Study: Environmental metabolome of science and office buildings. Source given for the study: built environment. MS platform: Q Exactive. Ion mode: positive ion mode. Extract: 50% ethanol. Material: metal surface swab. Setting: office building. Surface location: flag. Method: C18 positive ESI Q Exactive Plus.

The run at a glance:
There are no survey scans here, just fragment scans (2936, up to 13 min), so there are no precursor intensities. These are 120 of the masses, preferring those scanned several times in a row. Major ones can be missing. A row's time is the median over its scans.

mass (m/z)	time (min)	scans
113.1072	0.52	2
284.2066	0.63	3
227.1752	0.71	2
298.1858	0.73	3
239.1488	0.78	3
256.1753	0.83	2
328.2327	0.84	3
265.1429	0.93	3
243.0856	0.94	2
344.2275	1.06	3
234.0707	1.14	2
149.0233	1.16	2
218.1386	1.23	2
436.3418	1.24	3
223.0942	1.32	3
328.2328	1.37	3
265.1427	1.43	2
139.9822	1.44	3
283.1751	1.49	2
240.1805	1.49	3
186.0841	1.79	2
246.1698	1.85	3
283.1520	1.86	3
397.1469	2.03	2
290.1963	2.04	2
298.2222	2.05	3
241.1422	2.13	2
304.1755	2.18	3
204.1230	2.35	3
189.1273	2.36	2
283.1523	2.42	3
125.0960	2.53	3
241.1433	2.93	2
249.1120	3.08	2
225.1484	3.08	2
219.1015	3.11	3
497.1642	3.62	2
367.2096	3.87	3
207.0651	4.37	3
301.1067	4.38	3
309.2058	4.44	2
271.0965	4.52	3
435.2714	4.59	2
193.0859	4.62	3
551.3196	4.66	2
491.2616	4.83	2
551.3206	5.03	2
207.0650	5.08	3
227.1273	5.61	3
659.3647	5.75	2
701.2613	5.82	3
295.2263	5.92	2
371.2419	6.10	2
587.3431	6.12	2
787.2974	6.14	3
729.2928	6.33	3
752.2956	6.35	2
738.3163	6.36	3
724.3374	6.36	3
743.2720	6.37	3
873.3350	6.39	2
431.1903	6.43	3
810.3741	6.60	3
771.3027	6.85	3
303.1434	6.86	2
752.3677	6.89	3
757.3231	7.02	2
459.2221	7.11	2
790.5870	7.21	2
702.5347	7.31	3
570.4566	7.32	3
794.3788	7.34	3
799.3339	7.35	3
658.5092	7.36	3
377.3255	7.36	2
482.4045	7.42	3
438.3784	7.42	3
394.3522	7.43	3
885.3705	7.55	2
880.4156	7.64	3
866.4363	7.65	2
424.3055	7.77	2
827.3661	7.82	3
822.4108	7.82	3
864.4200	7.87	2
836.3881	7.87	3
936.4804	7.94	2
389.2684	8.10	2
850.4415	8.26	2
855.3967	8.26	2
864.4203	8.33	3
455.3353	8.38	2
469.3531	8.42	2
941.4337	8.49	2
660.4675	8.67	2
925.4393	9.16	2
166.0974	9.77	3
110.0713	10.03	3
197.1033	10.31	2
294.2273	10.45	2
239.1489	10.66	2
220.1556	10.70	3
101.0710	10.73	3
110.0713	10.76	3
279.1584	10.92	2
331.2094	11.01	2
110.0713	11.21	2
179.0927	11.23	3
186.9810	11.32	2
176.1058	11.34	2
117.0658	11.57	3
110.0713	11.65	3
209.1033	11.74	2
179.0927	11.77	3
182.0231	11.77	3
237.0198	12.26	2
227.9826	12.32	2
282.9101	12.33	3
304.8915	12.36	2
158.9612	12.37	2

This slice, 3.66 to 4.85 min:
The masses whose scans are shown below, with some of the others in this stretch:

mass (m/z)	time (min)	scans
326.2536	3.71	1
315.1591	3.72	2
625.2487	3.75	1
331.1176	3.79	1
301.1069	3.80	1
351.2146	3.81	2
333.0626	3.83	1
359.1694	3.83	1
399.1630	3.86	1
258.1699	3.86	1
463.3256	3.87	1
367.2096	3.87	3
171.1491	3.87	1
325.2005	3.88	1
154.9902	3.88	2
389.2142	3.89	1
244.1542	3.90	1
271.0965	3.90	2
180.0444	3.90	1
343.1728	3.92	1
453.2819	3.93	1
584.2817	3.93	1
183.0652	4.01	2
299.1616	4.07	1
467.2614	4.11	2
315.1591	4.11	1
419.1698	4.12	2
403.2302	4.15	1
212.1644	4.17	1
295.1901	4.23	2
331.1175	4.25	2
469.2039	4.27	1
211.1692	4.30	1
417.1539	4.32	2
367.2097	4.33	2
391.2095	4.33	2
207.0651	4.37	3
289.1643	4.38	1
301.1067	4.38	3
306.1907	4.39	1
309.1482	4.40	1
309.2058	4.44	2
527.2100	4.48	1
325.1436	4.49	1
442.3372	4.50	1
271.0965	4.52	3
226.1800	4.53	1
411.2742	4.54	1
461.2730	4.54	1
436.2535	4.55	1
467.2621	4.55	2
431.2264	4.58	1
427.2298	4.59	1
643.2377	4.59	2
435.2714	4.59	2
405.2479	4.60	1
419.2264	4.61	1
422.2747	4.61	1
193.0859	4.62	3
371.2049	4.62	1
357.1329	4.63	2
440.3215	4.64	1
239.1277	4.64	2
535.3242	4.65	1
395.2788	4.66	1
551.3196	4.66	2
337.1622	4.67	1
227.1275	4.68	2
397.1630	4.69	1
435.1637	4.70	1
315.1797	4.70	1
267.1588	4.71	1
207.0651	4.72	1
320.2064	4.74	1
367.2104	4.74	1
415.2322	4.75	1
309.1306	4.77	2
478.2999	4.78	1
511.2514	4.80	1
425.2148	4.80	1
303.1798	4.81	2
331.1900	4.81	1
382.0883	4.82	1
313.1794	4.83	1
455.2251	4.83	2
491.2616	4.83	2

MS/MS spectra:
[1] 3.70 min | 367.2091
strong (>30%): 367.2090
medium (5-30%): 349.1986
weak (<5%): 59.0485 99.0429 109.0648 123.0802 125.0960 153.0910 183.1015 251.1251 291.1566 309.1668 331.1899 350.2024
Tentatively the lipid FA 18:2;O4 (C18H32O6, [M+Na]+).
Peak assignments: 59.0485 C3H7O+; 109.0648 C7H9O+; 123.0802 C8H11O+; 125.0960 C8H13O+; 153.0910 C9H13O2+; 183.1015 C10H15O3+; 251.1251 C12H20NaO4+; 291.1566 C15H24NaO4+; 309.1668 C15H26NaO5+; 349.1986 C18H30NaO5+; 367.2090 C18H32NaO6+ precursor

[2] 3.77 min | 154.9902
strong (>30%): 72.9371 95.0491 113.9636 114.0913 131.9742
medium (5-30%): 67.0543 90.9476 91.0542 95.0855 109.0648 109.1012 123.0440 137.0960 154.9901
Likely iron adduct ion: FeC4H7N2O+. This scan alone may not settle the call.

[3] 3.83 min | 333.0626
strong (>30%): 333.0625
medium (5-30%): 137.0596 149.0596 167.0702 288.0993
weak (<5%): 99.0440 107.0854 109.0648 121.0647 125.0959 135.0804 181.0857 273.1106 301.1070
[M+Na]+ of C12H14N4O4S, probably Sulfadimethoxine, COc1cc(NS(=O)(=O)c2ccc(N)cc2)nc(OC)n1. Likely class: Benzene and substituted derivatives. This ion alone may not settle the call.
Peak assignments: 99.0440 C5H7O2+; 107.0854 C8H11+; 109.0648 C7H9O+; 121.0647 C8H9O+; 125.0959 C8H13O+; 135.0804 C9H11O+; 137.0596 C8H9O2+; 149.0596 C9H9O2+; 167.0702 C9H11O3+; 181.0857 C10H13O3+; 333.0625 C12H14N4NaO4S+ precursor

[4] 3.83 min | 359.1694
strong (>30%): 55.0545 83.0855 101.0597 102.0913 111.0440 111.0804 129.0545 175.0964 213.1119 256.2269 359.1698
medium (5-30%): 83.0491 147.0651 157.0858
Tentative composition C17H27O8+.
Peak assignments: 55.0545 C4H7+; 83.0491 C5H7O+; 83.0855 C6H11+; 101.0597 C5H9O2+; 111.0440 C6H7O2+; 111.0804 C7H11O+; 129.0545 C6H9O3+; 147.0651 C6H11O4+; 157.0858 C8H13O3+; 175.0964 C8H15O4+; 213.1119 C11H17O4+; 359.1698 C17H27O8+ precursor

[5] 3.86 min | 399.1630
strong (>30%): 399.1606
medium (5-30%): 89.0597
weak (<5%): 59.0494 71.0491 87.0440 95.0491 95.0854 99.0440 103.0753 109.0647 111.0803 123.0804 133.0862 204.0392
C17H28NaO9+; most likely C17H28O9 as [M+Na]+. No structure assigned. This scan alone may not settle the call.
Peak assignments: 59.0494 C3H7O+; 71.0491 C4H7O+; 87.0440 C4H7O2+; 89.0597 C4H9O2+; 95.0491 C6H7O+; 95.0854 C7H11+; 99.0440 C5H7O2+; 103.0753 C5H11O2+; 109.0647 C7H9O+; 111.0803 C7H11O+; 123.0804 C8H11O+; 133.0862 C6H13O3+; 399.1606 C17H28NaO9+ precursor

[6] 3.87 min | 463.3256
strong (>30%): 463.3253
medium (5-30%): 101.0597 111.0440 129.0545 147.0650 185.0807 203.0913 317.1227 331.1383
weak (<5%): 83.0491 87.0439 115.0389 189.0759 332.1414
C23H44N4NaO4+; most likely C23H44N4O4 as [M+Na]+. No structure assigned. This ion alone may not settle the call.
Peak assignments: 83.0491 C5H7O+; 87.0439 C4H7O2+; 101.0597 C5H9O2+; 111.0440 C6H7O2+; 115.0389 C5H7O3+; 129.0545 C6H9O3+; 185.0807 C9H13O4+; 189.0759 C9H12NNaO2+•; 203.0913 C10H14NNaO2+•; 463.3253 C23H44N4NaO4+ precursor

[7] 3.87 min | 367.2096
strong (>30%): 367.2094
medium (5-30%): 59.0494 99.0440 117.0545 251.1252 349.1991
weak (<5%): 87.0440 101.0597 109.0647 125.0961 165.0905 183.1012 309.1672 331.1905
Tentatively the lipid FA 18:2;O4 (C18H32O6, [M+Na]+).
Peak assignments: 59.0494 C3H7O+; 87.0440 C4H7O2+; 99.0440 C5H7O2+; 101.0597 C5H9O2+; 109.0647 C7H9O+; 117.0545 C5H9O3+; 125.0961 C8H13O+; 165.0905 C10H13O2+; 183.1012 C10H15O3+; 251.1252 C12H20NaO4+; 309.1672 C15H26NaO5+; 349.1991 C18H30NaO5+; 367.2094 C18H32NaO6+ precursor

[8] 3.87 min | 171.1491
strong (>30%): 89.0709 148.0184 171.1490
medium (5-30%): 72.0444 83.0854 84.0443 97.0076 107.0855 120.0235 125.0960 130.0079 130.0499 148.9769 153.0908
[M+H]+ of C9H18N2O; a weak lead is 3-Cyclohexyl-1,1-dimethylurea, CN(C)C(=O)NC1CCCCC1 or something close to it.
Ranked candidates for C9H18N2O [M+H]+: 0.47 3-Cyclohexyl-1,1-dimethylurea, CN(C)C(=O)NC1CCCCC1; 0.53 other
Peak assignments: 72.0444 C3H6NO+; 83.0854 C6H11+; 84.0443 C4H6NO+; 89.0709 C3H9N2O+; 107.0855 C8H11+; 125.0960 C8H13O+; 171.1490 C9H19N2O+ precursor

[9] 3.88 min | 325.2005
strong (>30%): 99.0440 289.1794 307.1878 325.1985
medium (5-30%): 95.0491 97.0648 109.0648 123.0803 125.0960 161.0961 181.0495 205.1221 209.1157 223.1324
Losses from the precursor: 2 H2O to 289.1794. Low-mass fragments fit 125.0960 C8H13O+, 123.0803 C8H11O+, 109.0648 C7H9O+, 99.0440 C5H7O2+, 97.0648 C6H9O+, 95.0491 C6H7O+. No confident formula. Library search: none.

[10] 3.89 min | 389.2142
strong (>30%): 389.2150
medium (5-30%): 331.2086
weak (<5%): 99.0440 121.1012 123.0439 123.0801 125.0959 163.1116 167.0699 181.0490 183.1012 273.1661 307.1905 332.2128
Tentative composition C17H34NaO8+. This ion alone may not settle the call.
Peak assignments: 99.0440 C5H7O2+; 121.1012 C9H13+; 123.0439 C7H7O2+; 123.0801 C8H11O+; 125.0959 C8H13O+; 163.1116 C11H15O+; 167.0699 C9H11O3+; 181.0490 C9H9O4+; 183.1012 C10H15O3+; 273.1661 C12H26NaO5+; 331.2086 C15H32NaO6+; 389.2150 C17H34NaO8+ precursor

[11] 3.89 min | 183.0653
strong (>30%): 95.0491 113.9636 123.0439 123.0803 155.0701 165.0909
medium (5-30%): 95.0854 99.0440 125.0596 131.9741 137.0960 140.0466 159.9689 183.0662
[M+H]+ of C9H10O4; a weak lead is Syringaldehyde, COc1cc(C=O)cc(OC)c1O or something close to it. Likely class: Phenols.
Ranked candidates for C9H10O4 [M+H]+: 0.19 Syringaldehyde, COc1cc(C=O)cc(OC)c1O; 0.81 other
Peak assignments: 95.0491 C6H7O+; 95.0854 C7H11+; 99.0440 C5H7O2+; 123.0439 C7H7O2+; 125.0596 C7H9O2+; 140.0466 C7H8O3+•; 155.0701 C8H11O3+; 183.0662 C9H11O4+ precursor

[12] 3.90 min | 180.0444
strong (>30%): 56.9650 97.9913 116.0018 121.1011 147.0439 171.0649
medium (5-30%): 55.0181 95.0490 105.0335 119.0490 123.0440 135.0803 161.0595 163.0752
Low-mass fragments fit 55.0181 C3H3O+. No confident formula. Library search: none.

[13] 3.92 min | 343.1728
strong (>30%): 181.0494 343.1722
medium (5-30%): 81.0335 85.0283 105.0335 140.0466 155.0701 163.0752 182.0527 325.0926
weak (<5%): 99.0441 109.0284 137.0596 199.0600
C15H28NaO7+; most likely C15H28O7 as [M+Na]+. No structure assigned. This ion alone may not settle the call.
Peak assignments: 81.0335 C5H5O+; 85.0283 C4H5O2+; 105.0335 C7H5O+; 155.0701 C8H11O3+; 163.0752 C10H11O2+; 181.0494 C9H9O4+; 343.1722 C15H28NaO7+ precursor

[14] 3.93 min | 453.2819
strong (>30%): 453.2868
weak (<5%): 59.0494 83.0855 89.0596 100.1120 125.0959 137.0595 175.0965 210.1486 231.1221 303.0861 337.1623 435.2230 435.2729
Low-mass fragments fit 125.0959 C8H13O+, 100.1120 C6H14N+, 89.0596 C4H9O2+, 83.0855 C6H11+, 59.0494 C3H7O+. Commonly read as 89.0596 (polyethylene glycol unit), though other structures fit. No confident formula. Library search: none.

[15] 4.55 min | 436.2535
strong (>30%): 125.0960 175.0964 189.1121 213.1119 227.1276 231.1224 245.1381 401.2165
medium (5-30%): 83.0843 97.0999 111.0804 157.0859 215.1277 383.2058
Tentative composition C20H38NO9+.
Peak assignments: 111.0804 C7H11O+; 125.0960 C8H13O+; 157.0859 C8H13O3+; 175.0964 C8H15O4+; 189.1121 C9H17O4+; 213.1119 C11H17O4+; 215.1277 C11H19O4+; 227.1276 C12H19O4+; 231.1224 C11H19O5+; 245.1381 C12H21O5+; 383.2058 C20H31O7+; 401.2165 C20H33O8+

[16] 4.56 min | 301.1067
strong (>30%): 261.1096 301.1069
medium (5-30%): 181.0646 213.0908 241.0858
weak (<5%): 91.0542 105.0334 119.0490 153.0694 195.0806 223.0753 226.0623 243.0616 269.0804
Ion formula C17H17O5+; adduct and structure open.

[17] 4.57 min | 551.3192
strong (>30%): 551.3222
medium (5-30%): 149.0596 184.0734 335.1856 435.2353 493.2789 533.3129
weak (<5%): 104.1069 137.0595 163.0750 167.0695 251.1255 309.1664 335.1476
Low-mass fragments fit 104.1069 C5H14NO+. Commonly read as 104.1069 (choline), though other structures fit. No confident formula. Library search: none.

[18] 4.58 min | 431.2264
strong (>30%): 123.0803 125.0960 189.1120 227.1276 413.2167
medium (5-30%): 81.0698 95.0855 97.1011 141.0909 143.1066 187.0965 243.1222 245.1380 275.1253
Tentative composition C21H35O9+.
Peak assignments: 81.0698 C6H9+; 95.0855 C7H11+; 97.1011 C7H13+; 123.0803 C8H11O+; 125.0960 C8H13O+; 141.0909 C8H13O2+; 143.1066 C8H15O2+; 187.0965 C9H15O4+; 189.1120 C9H17O4+; 227.1276 C12H19O4+; 243.1222 C12H19O5+; 245.1380 C12H21O5+; 413.2167 C21H33O8+

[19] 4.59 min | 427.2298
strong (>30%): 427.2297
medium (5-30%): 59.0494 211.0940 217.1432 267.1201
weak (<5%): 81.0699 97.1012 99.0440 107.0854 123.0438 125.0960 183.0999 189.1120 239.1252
Tentative composition C20H36NaO8+.
Peak assignments: 59.0494 C3H7O+; 81.0699 C6H9+; 97.1012 C7H13+; 99.0440 C5H7O2+; 107.0854 C8H11+; 123.0438 C7H7O2+; 125.0960 C8H13O+; 183.0999 C8H16NaO3+; 189.1120 C9H17O4+; 211.0940 C9H16NaO4+; 217.1432 C11H21O4+; 239.1252 C11H20NaO4+; 267.1201 C12H20NaO5+; 427.2297 C20H36NaO8+ precursor

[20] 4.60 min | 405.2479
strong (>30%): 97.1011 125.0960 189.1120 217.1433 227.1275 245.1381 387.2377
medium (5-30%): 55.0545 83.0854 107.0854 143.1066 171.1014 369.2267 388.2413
Tentative composition C20H37O8+.
Peak assignments: 55.0545 C4H7+; 83.0854 C6H11+; 97.1011 C7H13+; 107.0854 C8H11+; 125.0960 C8H13O+; 143.1066 C8H15O2+; 171.1014 C9H15O3+; 189.1120 C9H17O4+; 217.1433 C11H21O4+; 227.1275 C12H19O4+; 245.1381 C12H21O5+; 369.2267 C20H33O6+; 387.2377 C20H35O7+

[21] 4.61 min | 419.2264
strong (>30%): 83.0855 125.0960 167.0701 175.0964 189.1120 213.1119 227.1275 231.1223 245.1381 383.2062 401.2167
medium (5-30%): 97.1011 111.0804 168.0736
Tentative composition C20H35O9+.
Peak assignments: 83.0855 C6H11+; 97.1011 C7H13+; 111.0804 C7H11O+; 125.0960 C8H13O+; 167.0701 C9H11O3+; 175.0964 C8H15O4+; 189.1120 C9H17O4+; 213.1119 C11H17O4+; 227.1275 C12H19O4+; 231.1223 C11H19O5+; 245.1381 C12H21O5+; 383.2062 C20H31O7+; 401.2167 C20H33O8+

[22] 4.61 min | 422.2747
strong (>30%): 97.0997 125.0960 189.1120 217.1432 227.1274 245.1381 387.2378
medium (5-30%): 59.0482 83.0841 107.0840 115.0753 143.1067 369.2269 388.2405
Tentative composition C20H40NO8+.
Peak assignments: 59.0482 C3H7O+; 115.0753 C6H11O2+; 125.0960 C8H13O+; 143.1067 C8H15O2+; 189.1120 C9H17O4+; 217.1432 C11H21O4+; 227.1274 C12H19O4+; 245.1381 C12H21O5+; 369.2269 C20H33O6+; 387.2378 C20H35O7+

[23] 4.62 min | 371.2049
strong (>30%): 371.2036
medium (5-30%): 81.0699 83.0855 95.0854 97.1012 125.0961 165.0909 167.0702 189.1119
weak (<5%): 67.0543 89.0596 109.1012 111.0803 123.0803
Low-mass fragments fit 167.0702 C9H11O3+, 125.0961 C8H13O+, 123.0803 C8H11O+, 111.0803 C7H11O+, 109.1012 C8H13+, 97.1012 C7H13+, 95.0854 C7H11+, 89.0596 C4H9O2+, 83.0855 C6H11+, 81.0699 C6H9+, 67.0543 C5H7+. Commonly read as 89.0596 (polyethylene glycol unit), though other structures fit. Tentative formulas, best first: C19H31O7+, score 0.34. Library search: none.

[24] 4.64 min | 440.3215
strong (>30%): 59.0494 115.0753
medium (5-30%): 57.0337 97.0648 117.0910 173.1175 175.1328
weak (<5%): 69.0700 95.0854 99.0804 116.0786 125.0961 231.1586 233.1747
C21H46NO8+; most likely C21H42O8 as [M+NH4]+. No structure assigned. Likely class: Organooxygen compounds.
Ranked candidates for C21H42O8 [M+NH4]+: 0.10 CC(O)COC(C)COC(C)COC(C)COC(C)COC(C)COCC1CO1 (in silico); 0.03 CC(=O)COC(C)COC(C)COC(C)COC(C)COC(C)COC(C)CO (in silico); 0.87 other
Peak assignments: 57.0337 C3H5O+; 59.0494 C3H7O+; 69.0700 C5H9+; 97.0648 C6H9O+; 115.0753 C6H11O2+; 117.0910 C6H13O2+; 125.0961 C8H13O+; 173.1175 C9H17O3+; 175.1328 C9H19O3+

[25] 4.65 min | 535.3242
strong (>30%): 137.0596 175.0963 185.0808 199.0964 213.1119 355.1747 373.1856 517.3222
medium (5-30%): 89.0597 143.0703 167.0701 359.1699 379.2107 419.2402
Low-mass fragments fit 143.0703 C7H11O3+, 89.0597 C4H9O2+. Commonly read as 89.0597 (polyethylene glycol unit), though other structures fit. Tentative formulas, best first: C28H48NaO8+, score 0.28. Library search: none.

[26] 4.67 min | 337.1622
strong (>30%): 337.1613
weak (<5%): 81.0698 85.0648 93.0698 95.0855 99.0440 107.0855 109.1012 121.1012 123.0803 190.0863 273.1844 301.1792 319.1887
C16H26NaO6+; most likely C16H26O6 as [M+Na]+. No structure assigned. This scan alone may not settle the call.
Peak assignments: 81.0698 C6H9+; 85.0648 C5H9O+; 93.0698 C7H9+; 95.0855 C7H11+; 99.0440 C5H7O2+; 107.0855 C8H11+; 109.1012 C8H13+; 121.1012 C9H13+; 123.0803 C8H11O+; 337.1613 C16H26NaO6+ precursor

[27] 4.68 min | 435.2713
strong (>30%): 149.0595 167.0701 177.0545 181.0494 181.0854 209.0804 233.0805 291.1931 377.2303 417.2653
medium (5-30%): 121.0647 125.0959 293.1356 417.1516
Low-mass fragments fit 125.0959 C8H13O+, 121.0647 C8H9O+. Tentative formulas, best first: C23H40NaO6+, score 0.10. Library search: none.

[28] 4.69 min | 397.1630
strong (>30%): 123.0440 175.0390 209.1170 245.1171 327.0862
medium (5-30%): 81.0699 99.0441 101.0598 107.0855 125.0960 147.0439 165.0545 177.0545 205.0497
Low-mass fragments fit 125.0960 C8H13O+, 123.0440 C7H7O2+, 107.0855 C8H11+, 101.0598 C5H9O2+, 99.0441 C5H7O2+, 81.0699 C6H9+. Tentative formulas, best first: C23H25O6+, score 0.30. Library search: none.

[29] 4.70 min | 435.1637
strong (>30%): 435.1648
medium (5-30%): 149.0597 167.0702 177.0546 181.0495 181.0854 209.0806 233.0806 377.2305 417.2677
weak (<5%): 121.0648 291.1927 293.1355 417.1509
Low-mass fragments fit 121.0648 C8H9O+. Tentative formulas, best first: C20H28NaO9+, score 0.15. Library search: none.

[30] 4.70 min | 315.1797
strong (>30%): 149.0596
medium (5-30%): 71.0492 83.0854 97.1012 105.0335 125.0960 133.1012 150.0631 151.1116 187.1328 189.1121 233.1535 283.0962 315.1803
Elutes with scan 26, and the two masses fit one molecule, C16H26O6, as [M+Na]+ there and [M+H]+ here. So this ion is probably C16H27O6+.
Peak assignments: 71.0492 C4H7O+; 83.0854 C6H11+; 97.1012 C7H13+; 105.0335 C7H5O+; 125.0960 C8H13O+; 133.1012 C10H13+; 149.0596 C9H9O2+; 151.1116 C10H15O+; 187.1328 C10H19O3+; 189.1121 C9H17O4+; 233.1535 C15H21O2+; 315.1803 C16H27O6+ precursor

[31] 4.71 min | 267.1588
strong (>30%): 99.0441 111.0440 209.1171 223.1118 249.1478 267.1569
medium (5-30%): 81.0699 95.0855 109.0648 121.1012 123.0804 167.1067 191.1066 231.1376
Losses from the precursor: H2O to 249.1478, 2 H2O to 231.1376, C6H10O4 to 121.1012. Low-mass fragments fit 167.1067 C10H15O2+, 123.0804 C8H11O+, 121.1012 C9H13+, 111.0440 C6H7O2+, 109.0648 C7H9O+, 99.0441 C5H7O2+, 95.0855 C7H11+, 81.0699 C6H9+. No confident formula. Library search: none.

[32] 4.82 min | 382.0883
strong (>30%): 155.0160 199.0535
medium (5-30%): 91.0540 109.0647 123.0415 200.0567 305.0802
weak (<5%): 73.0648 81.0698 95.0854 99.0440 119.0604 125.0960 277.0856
Low-mass fragments fit 109.0647 C7H9O+, 91.0540 C7H7+. No confident formula. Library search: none.

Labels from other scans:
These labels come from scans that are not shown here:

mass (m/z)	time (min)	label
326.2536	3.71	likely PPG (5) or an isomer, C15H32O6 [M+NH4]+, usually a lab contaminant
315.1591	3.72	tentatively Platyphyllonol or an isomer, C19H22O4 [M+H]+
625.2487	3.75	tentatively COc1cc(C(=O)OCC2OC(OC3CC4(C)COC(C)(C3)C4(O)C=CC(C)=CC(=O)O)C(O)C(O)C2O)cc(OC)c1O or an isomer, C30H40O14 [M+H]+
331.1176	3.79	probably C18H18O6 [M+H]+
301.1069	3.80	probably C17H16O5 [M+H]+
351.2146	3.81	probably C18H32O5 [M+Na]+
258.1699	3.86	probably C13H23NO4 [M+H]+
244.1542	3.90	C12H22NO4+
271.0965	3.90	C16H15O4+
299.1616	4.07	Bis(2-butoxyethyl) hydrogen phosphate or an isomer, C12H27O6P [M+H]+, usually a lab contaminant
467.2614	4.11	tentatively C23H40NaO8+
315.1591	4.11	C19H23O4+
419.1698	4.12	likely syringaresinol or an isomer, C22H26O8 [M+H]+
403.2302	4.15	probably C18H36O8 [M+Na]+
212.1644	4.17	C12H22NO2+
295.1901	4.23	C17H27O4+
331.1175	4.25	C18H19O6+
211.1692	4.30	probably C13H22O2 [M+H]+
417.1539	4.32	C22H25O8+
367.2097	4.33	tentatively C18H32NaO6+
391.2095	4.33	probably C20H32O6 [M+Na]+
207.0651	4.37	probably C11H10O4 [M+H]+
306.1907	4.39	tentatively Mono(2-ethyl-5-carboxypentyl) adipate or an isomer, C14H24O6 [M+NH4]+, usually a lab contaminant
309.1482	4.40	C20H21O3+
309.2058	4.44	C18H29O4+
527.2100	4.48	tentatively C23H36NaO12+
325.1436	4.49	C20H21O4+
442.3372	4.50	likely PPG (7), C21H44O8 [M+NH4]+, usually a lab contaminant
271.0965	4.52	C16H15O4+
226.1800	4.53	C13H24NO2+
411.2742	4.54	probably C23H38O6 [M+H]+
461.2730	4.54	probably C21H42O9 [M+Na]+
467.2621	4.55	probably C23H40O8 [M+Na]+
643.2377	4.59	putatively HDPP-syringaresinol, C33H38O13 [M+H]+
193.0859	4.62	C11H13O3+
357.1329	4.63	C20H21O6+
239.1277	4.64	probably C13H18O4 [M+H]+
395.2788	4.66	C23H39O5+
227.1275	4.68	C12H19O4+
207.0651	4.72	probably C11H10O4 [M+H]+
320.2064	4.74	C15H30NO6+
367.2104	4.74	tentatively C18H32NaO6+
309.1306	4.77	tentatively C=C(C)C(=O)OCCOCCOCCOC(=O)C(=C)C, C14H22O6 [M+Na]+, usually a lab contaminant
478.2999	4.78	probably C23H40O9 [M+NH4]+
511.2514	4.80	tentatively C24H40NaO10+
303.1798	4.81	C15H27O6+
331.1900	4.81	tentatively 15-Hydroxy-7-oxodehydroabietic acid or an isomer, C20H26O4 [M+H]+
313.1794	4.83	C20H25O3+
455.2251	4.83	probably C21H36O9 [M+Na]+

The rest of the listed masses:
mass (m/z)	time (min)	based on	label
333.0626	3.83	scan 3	likely Sulfadimethoxine, C12H14N4O4S [M+Na]+, often an added standard
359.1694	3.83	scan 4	tentatively C17H27O8+
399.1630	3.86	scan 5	probably C17H28O9 [M+Na]+
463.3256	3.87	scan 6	probably C23H44N4O4 [M+Na]+
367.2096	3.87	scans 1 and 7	tentatively FA 18:2;O4, C18H32O6 [M+Na]+
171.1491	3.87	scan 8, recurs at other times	tentatively 3-Cyclohexyl-1,1-dimethylurea or an isomer, C9H18N2O [M+H]+ (perhaps background, or a peak's tail)
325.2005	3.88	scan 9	unknown
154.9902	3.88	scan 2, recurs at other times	probably an iron adduct ion (perhaps background, or a peak's tail)
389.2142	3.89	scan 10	tentatively C17H34NaO8+
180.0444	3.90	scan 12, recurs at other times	unknown (perhaps background, or a peak's tail)
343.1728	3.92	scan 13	probably C15H28O7 [M+Na]+
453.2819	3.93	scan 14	unknown
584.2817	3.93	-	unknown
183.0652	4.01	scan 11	tentatively Syringaldehyde or an isomer, C9H10O4 [M+H]+
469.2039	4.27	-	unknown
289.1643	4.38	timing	probably [M+H]+ of the molecule that gives 306.1907 (tentatively Mono(2-ethyl-5-carboxypentyl) adipate or an isomer), usually a lab contaminant
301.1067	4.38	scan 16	probably C17H17O5+
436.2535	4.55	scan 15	tentatively C20H38NO9+
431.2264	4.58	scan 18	tentatively C21H35O9+
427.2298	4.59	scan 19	tentatively C20H36NaO8+
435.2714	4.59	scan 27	unknown
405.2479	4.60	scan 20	tentatively C20H37O8+
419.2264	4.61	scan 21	tentatively C20H35O9+
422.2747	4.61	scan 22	tentatively C20H40NO8+
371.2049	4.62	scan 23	unknown
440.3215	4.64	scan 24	probably C21H42O8 [M+NH4]+
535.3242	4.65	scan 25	unknown
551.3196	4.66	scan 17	unknown
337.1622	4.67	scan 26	probably C16H26O6 [M+Na]+
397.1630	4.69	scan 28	unknown
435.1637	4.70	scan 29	unknown
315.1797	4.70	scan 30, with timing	probably [M+H]+ of the molecule that gives 337.1622 (C16H26O6)
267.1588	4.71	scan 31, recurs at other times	unknown (perhaps background, or a peak's tail)
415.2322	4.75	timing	probably [M+H-H2O]+ of the molecule that gives 455.2251 (C21H36O9)
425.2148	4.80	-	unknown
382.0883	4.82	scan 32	unknown
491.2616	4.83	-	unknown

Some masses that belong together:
- At 4.39 min, 2 masses probably come from one molecule, tentatively Mono(2-ethyl-5-carboxypentyl) adipate or an isomer (C14H24O6), usually a lab contaminant: 306.1907 [M+NH4]+ and 289.1643 [M+H]+.
- At 4.67 min, 2 masses probably come from one molecule, C16H26O6: 337.1622 [M+Na]+ and 315.1797 [M+H]+.
- At 4.83 min, 2 masses probably come from one molecule, C21H36O9: 455.2251 [M+Na]+ and 415.2322 [M+H-H2O]+.